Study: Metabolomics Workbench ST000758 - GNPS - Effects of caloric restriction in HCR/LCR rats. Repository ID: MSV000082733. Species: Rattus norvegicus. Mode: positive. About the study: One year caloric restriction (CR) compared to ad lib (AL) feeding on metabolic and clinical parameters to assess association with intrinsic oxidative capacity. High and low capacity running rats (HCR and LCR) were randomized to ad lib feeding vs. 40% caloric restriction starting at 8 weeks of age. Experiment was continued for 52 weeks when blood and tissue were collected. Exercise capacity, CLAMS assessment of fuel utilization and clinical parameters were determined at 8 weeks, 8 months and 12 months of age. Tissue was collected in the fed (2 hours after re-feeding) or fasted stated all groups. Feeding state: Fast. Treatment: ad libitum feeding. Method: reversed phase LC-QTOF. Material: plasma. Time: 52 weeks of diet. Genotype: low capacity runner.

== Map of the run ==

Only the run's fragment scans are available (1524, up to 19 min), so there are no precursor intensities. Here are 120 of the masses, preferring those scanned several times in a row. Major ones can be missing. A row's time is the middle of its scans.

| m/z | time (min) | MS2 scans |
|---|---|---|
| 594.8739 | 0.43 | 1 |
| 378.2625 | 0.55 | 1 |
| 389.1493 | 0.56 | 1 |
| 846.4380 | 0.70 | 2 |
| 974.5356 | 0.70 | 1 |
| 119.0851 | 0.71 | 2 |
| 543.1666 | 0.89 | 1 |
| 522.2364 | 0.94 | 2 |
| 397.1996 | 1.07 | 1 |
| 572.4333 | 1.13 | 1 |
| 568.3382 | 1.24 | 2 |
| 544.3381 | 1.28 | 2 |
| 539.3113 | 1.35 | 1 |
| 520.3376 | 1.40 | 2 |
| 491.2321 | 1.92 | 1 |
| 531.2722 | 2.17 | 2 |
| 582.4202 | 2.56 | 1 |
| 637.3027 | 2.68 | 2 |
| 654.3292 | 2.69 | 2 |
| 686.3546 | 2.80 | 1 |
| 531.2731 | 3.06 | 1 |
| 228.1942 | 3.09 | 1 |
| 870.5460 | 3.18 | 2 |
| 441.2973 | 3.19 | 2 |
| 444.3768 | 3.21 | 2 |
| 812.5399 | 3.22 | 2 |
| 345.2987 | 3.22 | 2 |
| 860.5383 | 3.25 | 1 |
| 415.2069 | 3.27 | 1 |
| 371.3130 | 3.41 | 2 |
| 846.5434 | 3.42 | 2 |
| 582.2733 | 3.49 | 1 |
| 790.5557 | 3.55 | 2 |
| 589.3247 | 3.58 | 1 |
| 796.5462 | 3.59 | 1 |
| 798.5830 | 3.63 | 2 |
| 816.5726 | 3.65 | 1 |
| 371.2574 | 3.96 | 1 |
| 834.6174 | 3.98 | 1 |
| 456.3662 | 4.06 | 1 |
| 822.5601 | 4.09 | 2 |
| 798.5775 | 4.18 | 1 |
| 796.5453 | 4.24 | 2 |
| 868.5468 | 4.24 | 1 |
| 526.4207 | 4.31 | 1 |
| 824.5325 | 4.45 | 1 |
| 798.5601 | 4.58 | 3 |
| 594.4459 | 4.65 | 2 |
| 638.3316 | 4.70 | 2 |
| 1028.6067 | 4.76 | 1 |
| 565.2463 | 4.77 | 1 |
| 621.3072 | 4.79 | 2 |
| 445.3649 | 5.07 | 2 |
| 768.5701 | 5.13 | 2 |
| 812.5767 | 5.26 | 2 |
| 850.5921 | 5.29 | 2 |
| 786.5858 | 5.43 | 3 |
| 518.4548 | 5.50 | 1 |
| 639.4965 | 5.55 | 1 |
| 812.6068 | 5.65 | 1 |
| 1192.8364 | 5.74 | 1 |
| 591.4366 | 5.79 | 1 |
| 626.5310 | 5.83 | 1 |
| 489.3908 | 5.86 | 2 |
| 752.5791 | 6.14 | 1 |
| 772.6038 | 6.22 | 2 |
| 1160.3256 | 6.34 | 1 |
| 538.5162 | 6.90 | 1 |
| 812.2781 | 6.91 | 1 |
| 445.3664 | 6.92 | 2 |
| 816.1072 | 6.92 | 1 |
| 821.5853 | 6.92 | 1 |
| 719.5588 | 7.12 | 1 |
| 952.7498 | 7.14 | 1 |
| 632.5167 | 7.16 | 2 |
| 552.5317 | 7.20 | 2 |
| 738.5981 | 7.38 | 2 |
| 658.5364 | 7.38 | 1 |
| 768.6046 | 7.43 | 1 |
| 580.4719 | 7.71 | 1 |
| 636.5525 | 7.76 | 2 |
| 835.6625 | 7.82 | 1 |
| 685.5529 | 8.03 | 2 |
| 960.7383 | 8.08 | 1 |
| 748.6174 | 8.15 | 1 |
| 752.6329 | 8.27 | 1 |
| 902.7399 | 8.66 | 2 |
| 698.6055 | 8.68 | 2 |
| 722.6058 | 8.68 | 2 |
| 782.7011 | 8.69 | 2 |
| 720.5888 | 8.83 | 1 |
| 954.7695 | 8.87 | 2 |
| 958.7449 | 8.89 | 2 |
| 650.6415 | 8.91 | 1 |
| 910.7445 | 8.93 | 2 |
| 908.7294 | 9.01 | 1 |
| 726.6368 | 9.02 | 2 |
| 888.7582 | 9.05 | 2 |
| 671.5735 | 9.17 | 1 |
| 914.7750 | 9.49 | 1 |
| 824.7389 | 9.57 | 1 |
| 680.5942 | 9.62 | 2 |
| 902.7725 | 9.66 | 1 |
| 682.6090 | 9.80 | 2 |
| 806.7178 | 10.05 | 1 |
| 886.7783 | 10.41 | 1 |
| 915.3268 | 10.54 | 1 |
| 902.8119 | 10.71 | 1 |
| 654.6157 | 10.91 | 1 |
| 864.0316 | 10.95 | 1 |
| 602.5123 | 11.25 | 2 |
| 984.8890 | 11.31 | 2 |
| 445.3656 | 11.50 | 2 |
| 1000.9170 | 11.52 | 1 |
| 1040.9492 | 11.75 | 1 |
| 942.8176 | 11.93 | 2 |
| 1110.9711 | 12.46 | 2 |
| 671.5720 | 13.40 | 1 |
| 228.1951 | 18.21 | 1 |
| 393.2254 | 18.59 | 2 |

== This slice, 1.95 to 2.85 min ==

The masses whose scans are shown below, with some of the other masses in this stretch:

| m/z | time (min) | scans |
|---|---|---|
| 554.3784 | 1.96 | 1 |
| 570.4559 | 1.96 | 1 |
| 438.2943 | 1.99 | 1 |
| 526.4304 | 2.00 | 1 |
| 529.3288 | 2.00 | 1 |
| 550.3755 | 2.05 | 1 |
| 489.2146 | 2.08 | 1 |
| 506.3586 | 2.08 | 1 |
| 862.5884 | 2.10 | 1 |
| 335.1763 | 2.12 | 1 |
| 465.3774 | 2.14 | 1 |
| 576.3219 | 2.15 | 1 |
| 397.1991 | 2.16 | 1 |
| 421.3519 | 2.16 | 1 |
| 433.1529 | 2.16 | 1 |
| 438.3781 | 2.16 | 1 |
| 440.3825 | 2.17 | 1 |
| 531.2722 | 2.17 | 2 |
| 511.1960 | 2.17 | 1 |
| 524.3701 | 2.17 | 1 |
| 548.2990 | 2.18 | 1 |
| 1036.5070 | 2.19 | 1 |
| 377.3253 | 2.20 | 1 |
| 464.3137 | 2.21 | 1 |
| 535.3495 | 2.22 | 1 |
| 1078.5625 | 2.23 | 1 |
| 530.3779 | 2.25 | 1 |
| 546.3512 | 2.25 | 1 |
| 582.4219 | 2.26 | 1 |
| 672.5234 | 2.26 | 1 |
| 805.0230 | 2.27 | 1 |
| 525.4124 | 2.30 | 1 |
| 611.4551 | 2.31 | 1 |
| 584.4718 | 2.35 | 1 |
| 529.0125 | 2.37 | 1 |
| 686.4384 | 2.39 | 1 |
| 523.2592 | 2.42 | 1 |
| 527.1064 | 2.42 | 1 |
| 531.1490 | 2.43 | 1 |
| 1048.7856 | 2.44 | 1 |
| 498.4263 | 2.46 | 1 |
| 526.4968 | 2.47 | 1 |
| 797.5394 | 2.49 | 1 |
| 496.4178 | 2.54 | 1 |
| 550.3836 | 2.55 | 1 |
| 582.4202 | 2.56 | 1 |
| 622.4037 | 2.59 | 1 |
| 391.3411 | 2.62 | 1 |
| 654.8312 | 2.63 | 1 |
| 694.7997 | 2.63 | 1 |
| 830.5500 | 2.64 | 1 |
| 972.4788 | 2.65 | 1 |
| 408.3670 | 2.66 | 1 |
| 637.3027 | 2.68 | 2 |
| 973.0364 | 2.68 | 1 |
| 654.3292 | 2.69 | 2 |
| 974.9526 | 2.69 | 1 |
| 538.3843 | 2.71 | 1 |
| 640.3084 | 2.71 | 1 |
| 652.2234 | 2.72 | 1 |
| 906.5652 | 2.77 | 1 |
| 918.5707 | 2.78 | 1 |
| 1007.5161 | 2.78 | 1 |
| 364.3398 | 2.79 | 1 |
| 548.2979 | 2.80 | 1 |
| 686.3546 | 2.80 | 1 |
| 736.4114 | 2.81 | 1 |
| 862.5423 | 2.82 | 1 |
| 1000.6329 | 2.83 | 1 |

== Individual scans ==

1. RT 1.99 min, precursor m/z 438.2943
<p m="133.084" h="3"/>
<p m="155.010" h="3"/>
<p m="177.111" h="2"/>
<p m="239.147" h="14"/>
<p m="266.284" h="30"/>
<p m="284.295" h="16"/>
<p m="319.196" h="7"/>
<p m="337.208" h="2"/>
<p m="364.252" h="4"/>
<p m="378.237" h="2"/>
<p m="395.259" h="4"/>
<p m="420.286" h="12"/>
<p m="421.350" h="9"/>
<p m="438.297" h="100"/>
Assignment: Probably LPE O-16:1, C21H44NO6P, as [M+H]+. A better scan would help confirm this.
Peak formulas, by exact mass: 155.010 C3H8O5P+; 266.284 C18H36N+; 284.295 C18H38NO+; 420.286 C21H43NO5P+ (loss of H2O); 438.297 C21H45NO6P+ (precursor)

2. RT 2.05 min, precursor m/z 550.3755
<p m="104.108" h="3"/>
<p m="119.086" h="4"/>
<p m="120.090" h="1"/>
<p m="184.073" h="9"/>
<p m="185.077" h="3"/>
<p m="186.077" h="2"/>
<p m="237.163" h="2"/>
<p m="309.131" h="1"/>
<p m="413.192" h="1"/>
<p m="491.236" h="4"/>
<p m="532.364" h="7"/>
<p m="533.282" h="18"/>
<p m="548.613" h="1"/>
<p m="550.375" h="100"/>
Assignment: Ion formula probably C28H55NO7P+. What was isolated is the M+2 isotope of that ion.

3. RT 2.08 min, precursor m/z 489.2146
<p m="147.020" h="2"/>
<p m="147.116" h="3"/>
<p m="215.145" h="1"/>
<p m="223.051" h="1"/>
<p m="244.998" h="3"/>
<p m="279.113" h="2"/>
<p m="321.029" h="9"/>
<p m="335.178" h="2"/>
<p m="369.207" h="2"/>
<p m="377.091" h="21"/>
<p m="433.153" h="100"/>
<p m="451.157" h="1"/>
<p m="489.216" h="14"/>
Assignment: Ion formula probably C23H39O7P2+. Another ion of the same compound would help confirm this.
Peak formulas, by exact mass: 321.029 C11H15O7P2+; 377.091 C15H23O7P2+; 433.153 C19H31O7P2+ (loss of C4H8); 489.216 C23H39O7P2+ (precursor)

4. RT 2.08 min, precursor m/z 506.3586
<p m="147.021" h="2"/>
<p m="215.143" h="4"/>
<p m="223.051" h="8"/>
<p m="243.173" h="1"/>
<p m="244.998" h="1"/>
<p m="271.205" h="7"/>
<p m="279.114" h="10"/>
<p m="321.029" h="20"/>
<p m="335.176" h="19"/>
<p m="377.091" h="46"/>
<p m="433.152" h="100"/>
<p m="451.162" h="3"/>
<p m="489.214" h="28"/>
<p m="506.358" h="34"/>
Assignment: Ion formula probably C26H53NO6P+. Some main peaks are unassigned, so the spectrum may be mixed.

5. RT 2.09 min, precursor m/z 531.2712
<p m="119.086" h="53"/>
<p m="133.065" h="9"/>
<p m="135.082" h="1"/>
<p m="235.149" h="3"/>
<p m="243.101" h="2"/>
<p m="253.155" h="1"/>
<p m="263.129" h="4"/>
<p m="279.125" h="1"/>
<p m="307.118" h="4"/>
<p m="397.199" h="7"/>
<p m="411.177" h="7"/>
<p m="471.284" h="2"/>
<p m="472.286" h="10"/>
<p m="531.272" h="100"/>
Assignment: Ion formula probably C33H39O6+. Another ion of the same compound would help confirm this.
Peak formulas, by exact mass: 119.086 C9H11+; 133.065 C9H9O+; 235.149 C18H19+; 243.101 C15H15O3+; 263.129 C15H19O4+; 307.118 C16H19O6+; 397.199 C24H29O5+; 531.272 C33H39O6+ (precursor)

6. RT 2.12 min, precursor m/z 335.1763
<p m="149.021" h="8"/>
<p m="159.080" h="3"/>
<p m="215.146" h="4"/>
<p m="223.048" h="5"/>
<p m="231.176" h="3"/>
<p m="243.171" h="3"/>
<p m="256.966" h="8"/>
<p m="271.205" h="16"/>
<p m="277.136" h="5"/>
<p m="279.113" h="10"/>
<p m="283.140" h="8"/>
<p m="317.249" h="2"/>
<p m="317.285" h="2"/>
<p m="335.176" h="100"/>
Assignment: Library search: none. No confident formula.

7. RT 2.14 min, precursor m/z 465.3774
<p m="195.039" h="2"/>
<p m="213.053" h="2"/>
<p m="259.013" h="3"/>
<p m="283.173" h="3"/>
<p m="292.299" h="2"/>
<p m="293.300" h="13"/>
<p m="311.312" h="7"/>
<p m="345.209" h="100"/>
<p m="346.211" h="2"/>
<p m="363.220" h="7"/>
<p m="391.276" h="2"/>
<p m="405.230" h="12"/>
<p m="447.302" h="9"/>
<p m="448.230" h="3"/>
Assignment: The ion is C25H53O7+. Another ion of the same compound would help confirm this. Some main peaks are unassigned, so the spectrum may be mixed.

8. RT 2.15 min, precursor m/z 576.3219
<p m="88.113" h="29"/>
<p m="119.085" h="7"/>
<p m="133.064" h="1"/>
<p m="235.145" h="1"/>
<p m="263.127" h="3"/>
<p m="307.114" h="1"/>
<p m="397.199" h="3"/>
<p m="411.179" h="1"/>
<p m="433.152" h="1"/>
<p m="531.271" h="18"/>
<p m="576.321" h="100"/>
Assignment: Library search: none. Ranked ion formulas (unconfirmed): C26H52NNaO9P+ 0.26. By mass alone: 119.085 C9H11+, 88.113 C5H14N+.

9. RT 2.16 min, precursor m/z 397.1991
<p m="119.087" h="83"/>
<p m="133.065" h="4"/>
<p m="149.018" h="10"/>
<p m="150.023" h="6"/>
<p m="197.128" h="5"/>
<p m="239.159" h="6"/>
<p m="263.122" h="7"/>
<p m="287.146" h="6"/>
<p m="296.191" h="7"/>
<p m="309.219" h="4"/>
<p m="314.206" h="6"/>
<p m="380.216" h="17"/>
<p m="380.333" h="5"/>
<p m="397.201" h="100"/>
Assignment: Likely formula C24H28O5 ([M+H]+, ion C24H29O5+). A better scan would help confirm this.
Peak formulas, by exact mass: 119.087 C9H11+; 133.065 C9H9O+; 309.219 C22H29O+ (loss of C2O4); 397.201 C24H29O5+ (precursor)
Candidates for C24H30O6 [M+H-H2O]+, with the chance of each: Dimethyldibenzylidene sorbitol, Cc1ccc(C2OC3COC(c4ccc(C)c(C)c4)OC3C(C(O)CO)O2)cc1C 0.17; Cc1ccc(C)c(C2OC3COC(c4cc(C)ccc4C)OC3C(C(O)CO)O2)c1 0.04; something else 0.79

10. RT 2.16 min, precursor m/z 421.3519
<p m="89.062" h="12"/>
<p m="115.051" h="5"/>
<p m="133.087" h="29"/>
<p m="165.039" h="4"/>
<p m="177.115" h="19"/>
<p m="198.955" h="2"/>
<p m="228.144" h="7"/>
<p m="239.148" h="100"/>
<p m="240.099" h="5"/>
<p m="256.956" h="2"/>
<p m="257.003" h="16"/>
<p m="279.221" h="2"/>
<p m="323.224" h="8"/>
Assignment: Likely formula C23H48O6 ([M+H]+, ion C23H49O6+). A better scan would help confirm this.
Peak formulas, by exact mass: 239.148 C10H23O6+
Candidates for C23H48O6 [M+H]+, with the chance of each: CCCCCCCCCCCC(C)OCCOCCOCCOCCOCCO (in silico) 0.09; 2-[2-[2-[2-(2-tridecoxyethoxy)ethoxy]ethoxy]ethoxy]ethanol, CCCCCCCCCCCCCOCCOCCOCCOCCOCCO 0.07; CCCCCCCCCC(CCC)OCCOCCOCCOCCOCCO 0.06; something else 0.78

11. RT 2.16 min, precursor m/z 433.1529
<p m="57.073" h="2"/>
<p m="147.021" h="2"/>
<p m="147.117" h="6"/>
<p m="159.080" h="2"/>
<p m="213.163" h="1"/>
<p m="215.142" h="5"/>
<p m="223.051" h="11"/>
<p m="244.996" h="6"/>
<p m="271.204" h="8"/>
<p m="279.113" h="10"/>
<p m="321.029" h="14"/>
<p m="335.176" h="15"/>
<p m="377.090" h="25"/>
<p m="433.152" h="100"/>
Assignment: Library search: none. No confident formula. Mass differences fit H3PO4 to 335.176. By mass alone: 147.117 C11H15+.

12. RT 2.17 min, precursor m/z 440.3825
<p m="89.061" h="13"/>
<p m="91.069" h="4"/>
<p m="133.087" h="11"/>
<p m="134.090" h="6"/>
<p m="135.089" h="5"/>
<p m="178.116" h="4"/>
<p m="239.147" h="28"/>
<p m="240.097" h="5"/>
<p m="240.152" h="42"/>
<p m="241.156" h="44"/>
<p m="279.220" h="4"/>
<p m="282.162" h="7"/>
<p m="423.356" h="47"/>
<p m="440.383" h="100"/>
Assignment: Ion formula probably C23H52NO6+. What was isolated is the M+2 isotope of that ion.

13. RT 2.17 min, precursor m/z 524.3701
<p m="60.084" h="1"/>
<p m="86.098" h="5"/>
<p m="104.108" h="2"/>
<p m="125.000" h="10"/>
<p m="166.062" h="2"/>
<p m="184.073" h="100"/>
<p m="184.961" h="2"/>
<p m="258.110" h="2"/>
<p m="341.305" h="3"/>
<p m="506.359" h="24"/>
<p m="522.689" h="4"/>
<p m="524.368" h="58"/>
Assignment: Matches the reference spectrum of LPC 18:0: C26H54NO7P, ion [M+H]+. The spectrum gives chain length, not branching or attachment site.
Peak formulas, by exact mass: 104.108 C5H14NO+; 125.000 C2H6O4P+; 166.062 C5H13NO3P+; 184.073 C5H15NO4P+; 258.110 C8H21NO6P+; 341.305 C21H41O3+; 506.359 C26H53NO6P+ (loss of H2O); 524.368 C26H55NO7P+ (precursor)

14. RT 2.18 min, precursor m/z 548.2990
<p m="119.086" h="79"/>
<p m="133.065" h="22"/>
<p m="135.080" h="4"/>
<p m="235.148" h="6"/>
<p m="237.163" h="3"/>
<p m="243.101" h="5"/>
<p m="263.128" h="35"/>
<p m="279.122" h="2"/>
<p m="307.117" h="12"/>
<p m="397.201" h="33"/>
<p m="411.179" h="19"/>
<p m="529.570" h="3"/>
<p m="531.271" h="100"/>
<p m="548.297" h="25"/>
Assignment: Likely formula C33H38O6 ([M+NH4]+, ion C33H42NO6+).
Peak formulas, by exact mass: 119.086 C9H11+; 133.065 C9H9O+; 235.148 C18H19+; 243.101 C15H15O3+; 263.128 C15H19O4+; 307.117 C16H19O6+; 397.201 C24H29O5+; 411.179 C24H27O6+; 531.271 C33H39O6+ (loss of NH3); 548.297 C33H42NO6+ (precursor)

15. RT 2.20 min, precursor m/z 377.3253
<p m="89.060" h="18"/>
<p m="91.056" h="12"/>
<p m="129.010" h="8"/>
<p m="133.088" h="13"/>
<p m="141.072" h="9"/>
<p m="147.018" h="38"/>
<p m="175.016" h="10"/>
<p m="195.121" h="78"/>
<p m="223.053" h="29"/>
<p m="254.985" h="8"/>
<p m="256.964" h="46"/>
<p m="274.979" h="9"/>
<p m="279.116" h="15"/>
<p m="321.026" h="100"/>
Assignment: Ion formula probably C21H45O5+.

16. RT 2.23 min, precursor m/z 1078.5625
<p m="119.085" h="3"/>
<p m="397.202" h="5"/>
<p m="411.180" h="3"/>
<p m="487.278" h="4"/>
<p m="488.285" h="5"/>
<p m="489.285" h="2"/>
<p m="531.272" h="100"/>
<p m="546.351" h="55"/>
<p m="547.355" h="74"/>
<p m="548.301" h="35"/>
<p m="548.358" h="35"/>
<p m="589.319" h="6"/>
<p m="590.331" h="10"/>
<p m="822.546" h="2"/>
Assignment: Appears at about the same time as scan 14, and together they fit one molecule, C33H38O6, as [M+NH4]+ there and [2M+NH4]+ here. So this ion is probably C66H80NO12+.

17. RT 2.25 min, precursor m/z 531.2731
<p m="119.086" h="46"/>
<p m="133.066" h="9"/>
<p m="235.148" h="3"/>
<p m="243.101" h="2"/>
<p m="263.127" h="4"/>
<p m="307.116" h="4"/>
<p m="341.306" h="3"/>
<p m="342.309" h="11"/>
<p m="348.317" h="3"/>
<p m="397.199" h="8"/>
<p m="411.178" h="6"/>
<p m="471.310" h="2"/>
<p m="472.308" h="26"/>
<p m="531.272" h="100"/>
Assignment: Appears at about the same time as scan 14, and together they fit one molecule, C33H38O6, as [M+NH4]+ there and [M+H]+ here. So this ion is probably C33H39O6+.
Peak formulas, by exact mass: 119.086 C9H11+; 133.066 C9H9O+; 235.148 C18H19+; 263.127 C15H19O4+; 307.116 C16H19O6+; 397.199 C24H29O5+; 411.178 C24H27O6+; 531.272 C33H39O6+ (precursor)

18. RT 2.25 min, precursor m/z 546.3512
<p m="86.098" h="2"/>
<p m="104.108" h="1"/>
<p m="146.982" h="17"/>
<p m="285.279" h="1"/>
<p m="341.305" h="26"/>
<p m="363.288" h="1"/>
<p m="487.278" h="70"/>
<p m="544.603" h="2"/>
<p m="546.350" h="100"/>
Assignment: Elutes with scan 13, and the two masses fit one molecule, C26H54NO7P, as [M+H]+ there and [M+Na]+ here. Probably LPC 18:0, C26H54NO7P, as [M+Na]+.
Peak formulas, by exact mass: 146.982 C2H5NaO4P+; 341.305 C21H41O3+; 487.278 C23H45NaO7P+ (loss of C3H9N); 546.350 C26H54NNaO7P+ (precursor)

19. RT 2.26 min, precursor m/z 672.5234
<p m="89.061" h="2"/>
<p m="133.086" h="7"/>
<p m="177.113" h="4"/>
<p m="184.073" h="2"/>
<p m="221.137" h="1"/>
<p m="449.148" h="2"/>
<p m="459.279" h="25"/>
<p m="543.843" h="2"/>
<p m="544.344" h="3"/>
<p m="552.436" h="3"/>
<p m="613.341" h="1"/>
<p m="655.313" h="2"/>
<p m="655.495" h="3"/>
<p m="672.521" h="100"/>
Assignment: Likely formula C34H70O11 ([M+NH4]+, ion C34H74NO11+).
Peak formulas, by exact mass: 133.086 C6H13O3+; 177.113 C8H17O4+; 221.137 C10H21O5+; 459.279 C20H43O11+; 552.436 C33H60O6+•; 655.495 C34H71O11+ (loss of NH3); 672.521 C34H74NO11+ (precursor)
Candidates for C34H70O11 [M+NH4]+, with the chance of each: CCCCCCCCCCCCCCOCCOCCOCCOCCOCCOCCOCCOCCOCCOCCO 0.35; CCCCCCCCCCCCC(C)OCCOCCOCCOCCOCCOCCOCCOCCOCCOCCO (in silico) 0.05; something else 0.60

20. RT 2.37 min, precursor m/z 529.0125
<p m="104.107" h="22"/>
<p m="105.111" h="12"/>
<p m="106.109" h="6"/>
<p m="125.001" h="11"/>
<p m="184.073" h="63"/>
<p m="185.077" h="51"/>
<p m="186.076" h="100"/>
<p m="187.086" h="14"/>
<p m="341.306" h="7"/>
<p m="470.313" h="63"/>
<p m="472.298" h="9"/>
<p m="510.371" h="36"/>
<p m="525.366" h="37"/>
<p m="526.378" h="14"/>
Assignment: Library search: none. No confident formula. By mass alone: 104.107 C5H14NO+.

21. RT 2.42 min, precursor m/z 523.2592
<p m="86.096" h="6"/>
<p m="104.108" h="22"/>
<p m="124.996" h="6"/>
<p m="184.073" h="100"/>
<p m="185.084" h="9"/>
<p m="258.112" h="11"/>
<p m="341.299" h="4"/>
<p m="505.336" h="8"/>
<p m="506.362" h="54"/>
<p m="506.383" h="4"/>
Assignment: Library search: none. No confident formula. By mass alone: 104.108 C5H14NO+, 86.096 C5H12N+.

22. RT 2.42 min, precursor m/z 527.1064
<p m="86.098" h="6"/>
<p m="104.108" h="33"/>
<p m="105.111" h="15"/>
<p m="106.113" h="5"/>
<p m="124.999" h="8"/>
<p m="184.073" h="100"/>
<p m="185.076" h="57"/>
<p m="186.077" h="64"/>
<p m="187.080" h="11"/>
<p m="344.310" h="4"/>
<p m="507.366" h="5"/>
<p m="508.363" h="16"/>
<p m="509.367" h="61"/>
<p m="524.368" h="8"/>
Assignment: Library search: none. No confident formula. By mass alone: 104.108 C5H14NO+, 86.098 C5H12N+.

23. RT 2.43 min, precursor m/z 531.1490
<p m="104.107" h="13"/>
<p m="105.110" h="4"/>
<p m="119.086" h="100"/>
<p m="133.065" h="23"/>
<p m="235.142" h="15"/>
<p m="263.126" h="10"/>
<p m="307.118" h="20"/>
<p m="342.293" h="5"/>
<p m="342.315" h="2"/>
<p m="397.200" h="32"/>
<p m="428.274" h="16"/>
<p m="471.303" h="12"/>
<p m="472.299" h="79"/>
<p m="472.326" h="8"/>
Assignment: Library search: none. No confident formula. By mass alone: 119.086 C9H11+, 104.107 C5H14NO+.

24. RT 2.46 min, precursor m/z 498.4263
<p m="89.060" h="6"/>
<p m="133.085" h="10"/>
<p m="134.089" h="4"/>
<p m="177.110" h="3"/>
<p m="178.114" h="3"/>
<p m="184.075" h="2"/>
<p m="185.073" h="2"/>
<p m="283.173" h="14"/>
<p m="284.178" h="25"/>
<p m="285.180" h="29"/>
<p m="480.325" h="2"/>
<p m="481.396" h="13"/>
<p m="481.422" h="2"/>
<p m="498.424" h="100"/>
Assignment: Ion formula probably C26H58NO7+. What was isolated is the M+2 isotope of that ion.

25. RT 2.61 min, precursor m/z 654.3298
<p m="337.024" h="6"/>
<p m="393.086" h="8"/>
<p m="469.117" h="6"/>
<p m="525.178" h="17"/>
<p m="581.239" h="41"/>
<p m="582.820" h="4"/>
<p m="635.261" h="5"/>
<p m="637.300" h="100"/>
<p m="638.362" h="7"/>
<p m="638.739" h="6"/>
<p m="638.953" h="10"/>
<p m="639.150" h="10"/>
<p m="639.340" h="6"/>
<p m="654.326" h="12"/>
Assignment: Ion formula probably C33H54NO8P2+. This spectrum alone may not be enough to confirm it.

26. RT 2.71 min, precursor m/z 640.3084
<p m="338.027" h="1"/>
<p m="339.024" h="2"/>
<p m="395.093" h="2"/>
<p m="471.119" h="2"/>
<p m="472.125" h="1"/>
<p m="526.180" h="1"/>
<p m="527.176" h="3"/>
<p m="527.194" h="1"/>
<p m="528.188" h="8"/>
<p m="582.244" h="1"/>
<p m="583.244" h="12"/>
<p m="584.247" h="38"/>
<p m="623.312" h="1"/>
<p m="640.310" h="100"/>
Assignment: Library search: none. Ranked ion formulas (unconfirmed): C35H46NO10+ 0.13. Mass differences fit C4H8 to 584.247.

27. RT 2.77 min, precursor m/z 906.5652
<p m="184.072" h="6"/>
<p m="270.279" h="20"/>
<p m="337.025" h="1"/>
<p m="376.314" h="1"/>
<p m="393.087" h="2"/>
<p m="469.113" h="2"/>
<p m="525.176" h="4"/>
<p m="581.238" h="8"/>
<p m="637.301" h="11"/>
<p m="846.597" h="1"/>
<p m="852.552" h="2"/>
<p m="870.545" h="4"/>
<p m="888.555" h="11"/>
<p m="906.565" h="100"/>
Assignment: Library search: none. No confident formula. Mass differences fit H2O to 888.555, 2 H2O to 870.545.

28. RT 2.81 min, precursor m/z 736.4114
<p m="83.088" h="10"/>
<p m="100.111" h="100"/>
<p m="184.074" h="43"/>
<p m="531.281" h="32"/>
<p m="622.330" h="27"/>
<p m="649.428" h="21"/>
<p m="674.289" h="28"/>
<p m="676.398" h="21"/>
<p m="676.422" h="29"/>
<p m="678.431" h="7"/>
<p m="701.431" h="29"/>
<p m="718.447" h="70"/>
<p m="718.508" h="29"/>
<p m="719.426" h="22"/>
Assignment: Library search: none. No confident formula. Mass differences fit C2H4O2 to 676.398. By mass alone: 100.111 C6H14N+.

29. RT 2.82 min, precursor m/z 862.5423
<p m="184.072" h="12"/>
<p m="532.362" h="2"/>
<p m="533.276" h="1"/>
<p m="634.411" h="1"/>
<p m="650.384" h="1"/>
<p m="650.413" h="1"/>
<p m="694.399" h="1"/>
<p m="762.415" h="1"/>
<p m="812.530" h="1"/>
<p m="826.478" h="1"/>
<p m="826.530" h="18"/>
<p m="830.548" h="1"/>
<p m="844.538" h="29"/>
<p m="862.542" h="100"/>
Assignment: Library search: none. No confident formula. Mass differences fit H2O to 844.538, 2 H2O to 826.530.

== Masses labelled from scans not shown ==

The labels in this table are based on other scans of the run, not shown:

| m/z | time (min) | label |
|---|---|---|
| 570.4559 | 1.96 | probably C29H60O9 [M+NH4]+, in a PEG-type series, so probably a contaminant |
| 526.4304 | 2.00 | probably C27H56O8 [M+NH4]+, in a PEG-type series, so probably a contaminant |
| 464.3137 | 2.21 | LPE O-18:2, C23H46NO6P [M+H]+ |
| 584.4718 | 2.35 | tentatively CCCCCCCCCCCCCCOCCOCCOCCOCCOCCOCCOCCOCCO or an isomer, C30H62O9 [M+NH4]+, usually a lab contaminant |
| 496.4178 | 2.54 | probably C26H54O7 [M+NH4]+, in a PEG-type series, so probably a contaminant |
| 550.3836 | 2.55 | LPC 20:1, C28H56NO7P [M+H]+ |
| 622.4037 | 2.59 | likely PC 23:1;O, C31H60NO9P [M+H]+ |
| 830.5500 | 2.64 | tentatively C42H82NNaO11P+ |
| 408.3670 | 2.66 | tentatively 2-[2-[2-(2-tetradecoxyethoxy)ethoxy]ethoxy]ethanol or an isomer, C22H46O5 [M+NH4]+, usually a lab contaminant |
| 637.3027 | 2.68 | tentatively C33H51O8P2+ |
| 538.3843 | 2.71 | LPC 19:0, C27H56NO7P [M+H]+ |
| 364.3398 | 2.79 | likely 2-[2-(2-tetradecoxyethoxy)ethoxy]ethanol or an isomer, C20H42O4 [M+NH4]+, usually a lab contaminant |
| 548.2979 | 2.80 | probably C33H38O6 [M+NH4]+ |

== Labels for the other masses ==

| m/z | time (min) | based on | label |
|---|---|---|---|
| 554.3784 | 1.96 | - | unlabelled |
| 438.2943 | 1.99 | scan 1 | likely LPE O-16:1, C21H44NO6P [M+H]+ |
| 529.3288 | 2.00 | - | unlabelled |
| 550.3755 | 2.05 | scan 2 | perhaps an isotope peak of C28H55NO7P+ |
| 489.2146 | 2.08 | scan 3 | tentatively C23H39O7P2+ |
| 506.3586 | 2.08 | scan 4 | tentatively C26H53NO6P+ (the spectrum may be mixed) |
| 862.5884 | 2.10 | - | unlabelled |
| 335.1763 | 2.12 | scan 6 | unlabelled |
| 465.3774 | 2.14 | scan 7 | probably C25H53O7+ (the spectrum may be mixed) |
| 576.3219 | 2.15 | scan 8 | unlabelled |
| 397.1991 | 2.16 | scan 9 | probably C24H28O5 [M+H]+ |
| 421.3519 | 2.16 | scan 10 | probably C23H48O6 [M+H]+ |
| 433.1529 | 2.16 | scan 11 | unlabelled |
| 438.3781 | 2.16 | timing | probably [M+NH4]+ of the molecule that gives 421.3519 (C23H48O6) |
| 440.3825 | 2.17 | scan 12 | perhaps an isotope peak of C23H52NO6+ |
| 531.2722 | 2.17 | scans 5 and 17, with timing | probably [M+H]+ of the molecule that gives 548.2990 (C33H38O6) |
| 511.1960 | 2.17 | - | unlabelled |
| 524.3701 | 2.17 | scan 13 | putatively LPC 18:0, C26H54NO7P [M+H]+ |
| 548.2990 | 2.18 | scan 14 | probably C33H38O6 [M+NH4]+ |
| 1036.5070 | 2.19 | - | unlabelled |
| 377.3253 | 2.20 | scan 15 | tentatively C21H45O5+ |
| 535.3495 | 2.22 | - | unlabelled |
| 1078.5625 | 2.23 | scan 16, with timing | probably [2M+NH4]+ of the molecule that gives 548.2990 (C33H38O6) |
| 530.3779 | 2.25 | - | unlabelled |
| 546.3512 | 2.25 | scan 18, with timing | probably [M+Na]+ of the molecule that gives 524.3701 (putatively LPC 18:0) |
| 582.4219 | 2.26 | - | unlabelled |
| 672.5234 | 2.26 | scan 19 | probably C34H70O11 [M+NH4]+ |
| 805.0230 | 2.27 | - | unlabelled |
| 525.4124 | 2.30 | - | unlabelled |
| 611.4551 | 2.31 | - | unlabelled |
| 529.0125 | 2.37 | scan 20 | unlabelled |
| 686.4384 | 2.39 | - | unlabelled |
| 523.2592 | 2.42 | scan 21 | unlabelled |
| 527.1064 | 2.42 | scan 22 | unlabelled |
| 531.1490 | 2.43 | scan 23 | unlabelled |
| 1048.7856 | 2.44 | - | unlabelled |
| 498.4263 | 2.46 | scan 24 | perhaps an isotope peak of C26H58NO7+ |
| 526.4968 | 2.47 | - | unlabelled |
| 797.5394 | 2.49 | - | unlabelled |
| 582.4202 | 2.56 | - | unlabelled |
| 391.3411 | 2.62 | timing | probably [M+H]+ of the molecule that gives 408.3670 (C22H46O5), usually a lab contaminant |
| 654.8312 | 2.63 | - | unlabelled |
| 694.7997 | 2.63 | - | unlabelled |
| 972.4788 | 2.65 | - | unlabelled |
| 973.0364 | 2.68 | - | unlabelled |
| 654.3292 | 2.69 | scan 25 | tentatively C33H54NO8P2+ |
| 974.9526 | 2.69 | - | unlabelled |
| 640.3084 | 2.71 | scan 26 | unlabelled |
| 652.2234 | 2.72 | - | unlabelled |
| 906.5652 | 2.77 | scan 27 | unlabelled |
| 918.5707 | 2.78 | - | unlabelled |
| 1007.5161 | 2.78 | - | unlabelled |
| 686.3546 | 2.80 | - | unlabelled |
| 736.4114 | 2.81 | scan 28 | unlabelled |
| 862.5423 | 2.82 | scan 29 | unlabelled |
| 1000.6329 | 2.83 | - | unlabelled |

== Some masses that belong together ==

- At 2.16 min, 2 masses probably come from one molecule, C23H48O6: 421.3519 [M+H]+ and 438.3781 [M+NH4]+.
- At 2.17 min, 2 masses probably come from one molecule, putatively LPC 18:0 (C26H54NO7P): 524.3701 [M+H]+ and 546.3512 [M+Na]+.
- At 2.18 min, 3 masses probably come from one molecule, C33H38O6: 548.2990 [M+NH4]+, 531.2722 [M+H]+ and 1078.5625 [2M+NH4]+.
- At 2.66 min, 2 masses probably come from one molecule, tentatively 2-[2-[2-(2-tetradecoxyethoxy)ethoxy]ethoxy]ethanol or an isomer (C22H46O5), usually a lab contaminant: 408.3670 [M+NH4]+ and 391.3411 [M+H]+.